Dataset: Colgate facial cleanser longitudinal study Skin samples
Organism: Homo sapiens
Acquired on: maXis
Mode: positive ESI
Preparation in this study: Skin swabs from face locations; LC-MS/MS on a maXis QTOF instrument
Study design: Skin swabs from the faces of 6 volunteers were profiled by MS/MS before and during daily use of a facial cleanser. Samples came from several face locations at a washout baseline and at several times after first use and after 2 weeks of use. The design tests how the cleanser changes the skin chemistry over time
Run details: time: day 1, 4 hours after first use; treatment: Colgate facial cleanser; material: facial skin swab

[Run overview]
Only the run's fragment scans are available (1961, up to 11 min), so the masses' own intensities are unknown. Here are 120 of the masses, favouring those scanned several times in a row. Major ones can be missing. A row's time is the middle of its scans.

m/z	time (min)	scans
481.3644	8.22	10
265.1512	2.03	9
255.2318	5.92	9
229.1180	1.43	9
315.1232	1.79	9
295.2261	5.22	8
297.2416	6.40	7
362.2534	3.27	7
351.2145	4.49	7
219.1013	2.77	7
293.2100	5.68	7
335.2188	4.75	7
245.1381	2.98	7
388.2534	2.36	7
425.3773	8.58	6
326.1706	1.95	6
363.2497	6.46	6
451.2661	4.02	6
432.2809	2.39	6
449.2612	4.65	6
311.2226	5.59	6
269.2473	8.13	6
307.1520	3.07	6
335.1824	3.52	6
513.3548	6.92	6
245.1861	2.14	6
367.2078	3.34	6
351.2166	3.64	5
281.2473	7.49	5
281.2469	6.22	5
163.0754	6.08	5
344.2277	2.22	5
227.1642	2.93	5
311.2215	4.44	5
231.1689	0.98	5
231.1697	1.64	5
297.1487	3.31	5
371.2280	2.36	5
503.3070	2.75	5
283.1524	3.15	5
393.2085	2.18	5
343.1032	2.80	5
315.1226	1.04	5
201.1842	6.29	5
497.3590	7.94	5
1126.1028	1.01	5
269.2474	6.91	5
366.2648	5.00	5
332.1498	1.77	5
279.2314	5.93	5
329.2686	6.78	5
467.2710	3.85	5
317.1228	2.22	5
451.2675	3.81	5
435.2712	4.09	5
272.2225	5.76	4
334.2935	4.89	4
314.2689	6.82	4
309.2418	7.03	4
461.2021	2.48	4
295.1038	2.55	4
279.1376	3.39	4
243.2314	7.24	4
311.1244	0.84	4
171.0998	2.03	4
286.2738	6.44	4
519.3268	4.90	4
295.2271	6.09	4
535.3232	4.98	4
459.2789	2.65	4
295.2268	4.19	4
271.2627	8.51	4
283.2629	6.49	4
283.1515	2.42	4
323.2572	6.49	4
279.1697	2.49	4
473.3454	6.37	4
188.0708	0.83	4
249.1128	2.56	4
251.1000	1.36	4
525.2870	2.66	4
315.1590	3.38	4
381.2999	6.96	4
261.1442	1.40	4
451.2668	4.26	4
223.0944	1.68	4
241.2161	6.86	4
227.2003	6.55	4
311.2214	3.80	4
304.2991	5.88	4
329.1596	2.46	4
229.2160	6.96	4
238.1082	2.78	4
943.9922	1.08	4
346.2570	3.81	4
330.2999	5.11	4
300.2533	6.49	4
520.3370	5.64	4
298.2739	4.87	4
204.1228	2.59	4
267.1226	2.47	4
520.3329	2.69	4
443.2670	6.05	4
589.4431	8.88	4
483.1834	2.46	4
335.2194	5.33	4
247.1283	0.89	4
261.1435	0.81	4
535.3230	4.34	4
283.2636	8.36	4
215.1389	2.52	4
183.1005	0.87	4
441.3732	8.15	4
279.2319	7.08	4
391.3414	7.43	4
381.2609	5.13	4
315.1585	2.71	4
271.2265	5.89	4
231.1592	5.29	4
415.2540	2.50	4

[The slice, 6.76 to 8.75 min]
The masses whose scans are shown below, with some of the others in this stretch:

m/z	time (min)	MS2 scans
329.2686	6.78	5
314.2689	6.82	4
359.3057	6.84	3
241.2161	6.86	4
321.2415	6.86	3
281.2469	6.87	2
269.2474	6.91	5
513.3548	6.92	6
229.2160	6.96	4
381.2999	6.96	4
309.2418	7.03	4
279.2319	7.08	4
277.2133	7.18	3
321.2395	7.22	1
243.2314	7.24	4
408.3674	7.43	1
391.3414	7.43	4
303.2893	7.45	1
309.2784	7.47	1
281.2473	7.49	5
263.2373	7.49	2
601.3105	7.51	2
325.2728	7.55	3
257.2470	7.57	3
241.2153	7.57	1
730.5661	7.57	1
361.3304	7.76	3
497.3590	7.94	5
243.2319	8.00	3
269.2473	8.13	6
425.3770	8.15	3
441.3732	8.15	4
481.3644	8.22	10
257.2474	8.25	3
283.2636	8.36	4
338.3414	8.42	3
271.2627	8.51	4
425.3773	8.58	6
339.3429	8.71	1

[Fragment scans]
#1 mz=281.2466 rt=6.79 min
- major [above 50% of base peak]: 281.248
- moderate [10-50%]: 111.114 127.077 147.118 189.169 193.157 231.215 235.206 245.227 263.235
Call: The ion is C18H33O2+. Much of the strong signal is not assigned to this ion.

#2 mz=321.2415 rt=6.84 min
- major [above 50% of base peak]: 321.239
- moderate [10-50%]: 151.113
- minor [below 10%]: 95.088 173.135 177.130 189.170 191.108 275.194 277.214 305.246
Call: Best ion formula, uncertain: C20H33O3+. A better scan would help confirm this.

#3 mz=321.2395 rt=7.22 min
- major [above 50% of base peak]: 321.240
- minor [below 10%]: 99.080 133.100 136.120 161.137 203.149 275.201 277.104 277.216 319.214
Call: Best ion formula, uncertain: C20H33O3+. A better scan would help confirm this.

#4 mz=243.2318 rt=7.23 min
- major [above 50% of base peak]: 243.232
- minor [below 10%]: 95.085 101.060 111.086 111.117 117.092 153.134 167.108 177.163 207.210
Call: Likely formula C15H30O2 ([M+H]+, ion C15H31O2+). (p = 0.87).
Fragment ions: 95.085 = C7H11+; 101.060 = C5H9O2+; 111.117 = C8H15+; 117.092 = C6H13O2+; 177.163 = C13H21+; 207.210 = C15H27+ (2 H2O lost); 243.232 = C15H31O2+ (precursor)
Chance of each structure for C15H30O2 [M+H]+: Methyl tetradecanoate, CCCCCCCCCCCCCC(=O)OC (0.32); Tridecyl acetate, CCCCCCCCCCCCCOC(C)=O (0.07); 4,12-dimethyl-tridecanoic acid, CC(C)CCCCCCCC(C)CCC(=O)O (0.04); none of these (0.57)

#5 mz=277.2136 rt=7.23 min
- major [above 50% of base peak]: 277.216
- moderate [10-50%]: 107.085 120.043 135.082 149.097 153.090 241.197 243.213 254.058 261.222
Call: Best ion formula, uncertain: C16H30NaO2+. A better scan would help confirm this.

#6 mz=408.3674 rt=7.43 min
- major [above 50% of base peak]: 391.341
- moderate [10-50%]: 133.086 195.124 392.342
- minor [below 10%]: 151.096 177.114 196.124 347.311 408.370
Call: Tentatively 2-[2-[2-(2-tetradecoxyethoxy)ethoxy]ethoxy]ethanol, CCCCCCCCCCCCCCOCCOCCOCCOCCO or a related isomer (C22H46O5, [M+NH4]+). (p = 0.61).
Fragment ions: 151.096 = C6H15O4+; 391.341 = C22H47O5+ (NH3 lost); 408.370 = C22H50NO5+ (precursor)

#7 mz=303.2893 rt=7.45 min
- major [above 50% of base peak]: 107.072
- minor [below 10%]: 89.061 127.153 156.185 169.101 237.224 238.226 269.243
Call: The ion is C18H39O3+. A better scan would help confirm this. Much of the strong signal is not assigned to this ion.

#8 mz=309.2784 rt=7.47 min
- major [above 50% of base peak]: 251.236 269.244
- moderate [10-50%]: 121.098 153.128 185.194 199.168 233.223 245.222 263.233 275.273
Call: The ion is C20H37O2+. Much of the strong signal is not assigned to this ion.

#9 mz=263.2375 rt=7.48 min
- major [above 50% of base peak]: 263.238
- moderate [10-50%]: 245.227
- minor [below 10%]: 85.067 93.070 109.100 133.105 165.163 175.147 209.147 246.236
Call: Best ion formula, uncertain: C18H31O+.

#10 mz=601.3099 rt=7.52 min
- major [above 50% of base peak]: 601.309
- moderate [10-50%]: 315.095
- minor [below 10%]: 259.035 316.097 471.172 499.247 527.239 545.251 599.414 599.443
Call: Likely formula C28H51O10P ([M+Na]+, ion C28H51NaO10P+). A better scan would help confirm this. (p = 0.79).
Fragment ions: 471.172 = C20H33NaO9P+; 527.239 = C24H41NaO9P+ (C4H10O lost); 545.251 = C24H43NaO10P+ (C4H8 lost); 601.309 = C28H51NaO10P+ (precursor)

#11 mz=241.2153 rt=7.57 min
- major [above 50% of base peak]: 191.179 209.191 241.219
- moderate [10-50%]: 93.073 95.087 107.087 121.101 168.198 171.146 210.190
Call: No confident match or formula.

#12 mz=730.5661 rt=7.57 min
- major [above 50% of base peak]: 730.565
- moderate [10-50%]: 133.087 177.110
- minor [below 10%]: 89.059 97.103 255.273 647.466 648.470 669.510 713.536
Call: Best ion formula, uncertain: C37H80NO12+.

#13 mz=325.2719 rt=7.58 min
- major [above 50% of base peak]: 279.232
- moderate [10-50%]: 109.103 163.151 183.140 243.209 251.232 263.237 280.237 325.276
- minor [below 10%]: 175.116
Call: Best ion formula, uncertain: C20H37O3+. (p = 0.69).
Fragment ions: 243.209 = C18H27+; 263.237 = C18H31O+ (C2H6O2 lost); 279.232 = C18H31O2+ (C2H6O lost); 325.276 = C20H37O3+ (precursor)

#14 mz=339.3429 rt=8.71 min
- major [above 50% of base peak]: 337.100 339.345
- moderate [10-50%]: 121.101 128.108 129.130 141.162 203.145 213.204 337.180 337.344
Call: By mass alone: 128.108 C7H14NO+, 121.101 C9H13+.

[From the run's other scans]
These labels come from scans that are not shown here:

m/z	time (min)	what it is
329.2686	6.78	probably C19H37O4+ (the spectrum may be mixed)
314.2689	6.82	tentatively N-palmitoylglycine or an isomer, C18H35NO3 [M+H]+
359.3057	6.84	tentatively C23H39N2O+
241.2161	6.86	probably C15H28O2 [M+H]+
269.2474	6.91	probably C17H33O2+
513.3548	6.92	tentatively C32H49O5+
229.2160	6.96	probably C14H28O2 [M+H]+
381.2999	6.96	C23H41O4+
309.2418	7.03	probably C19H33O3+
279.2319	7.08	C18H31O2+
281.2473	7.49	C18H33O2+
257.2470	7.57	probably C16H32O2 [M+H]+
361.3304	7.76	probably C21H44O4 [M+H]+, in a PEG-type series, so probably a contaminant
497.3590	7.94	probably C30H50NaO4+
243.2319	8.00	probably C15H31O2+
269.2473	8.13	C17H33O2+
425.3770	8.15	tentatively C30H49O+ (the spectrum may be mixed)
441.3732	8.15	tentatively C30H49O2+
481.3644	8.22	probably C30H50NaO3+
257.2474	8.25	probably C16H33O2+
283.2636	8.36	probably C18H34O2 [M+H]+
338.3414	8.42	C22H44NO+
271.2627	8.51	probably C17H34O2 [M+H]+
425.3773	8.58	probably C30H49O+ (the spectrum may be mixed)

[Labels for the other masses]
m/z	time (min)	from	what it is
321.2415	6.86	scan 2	tentatively C20H33O3+
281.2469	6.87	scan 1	probably C18H33O2+ (the spectrum may be mixed)
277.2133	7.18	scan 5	tentatively C16H30NaO2+
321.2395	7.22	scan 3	tentatively C20H33O3+
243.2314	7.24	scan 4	probably C15H30O2 [M+H]+
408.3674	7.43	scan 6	tentatively 2-[2-[2-(2-tetradecoxyethoxy)ethoxy]ethoxy]ethanol or an isomer, C22H46O5 [M+NH4]+, usually a lab contaminant
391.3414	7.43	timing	probably [M+H]+ of the molecule that gives 408.3674 (C22H46O5), usually a lab contaminant
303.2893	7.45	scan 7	probably C18H39O3+ (the spectrum may be mixed), in a PEG-type series, so probably a contaminant
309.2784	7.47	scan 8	probably C20H37O2+ (the spectrum may be mixed)
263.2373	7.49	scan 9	tentatively C18H31O+
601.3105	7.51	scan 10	probably C28H51O10P [M+Na]+
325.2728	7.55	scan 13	tentatively C20H37O3+
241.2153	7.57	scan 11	unknown
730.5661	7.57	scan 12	tentatively C37H80NO12+
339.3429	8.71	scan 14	unknown

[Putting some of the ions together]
- At 7.43 min, 2 masses probably come from one molecule, tentatively 2-[2-[2-(2-tetradecoxyethoxy)ethoxy]ethoxy]ethanol or an isomer (C22H46O5), usually a lab contaminant: 408.3674 [M+NH4]+ and 391.3414 [M+H]+.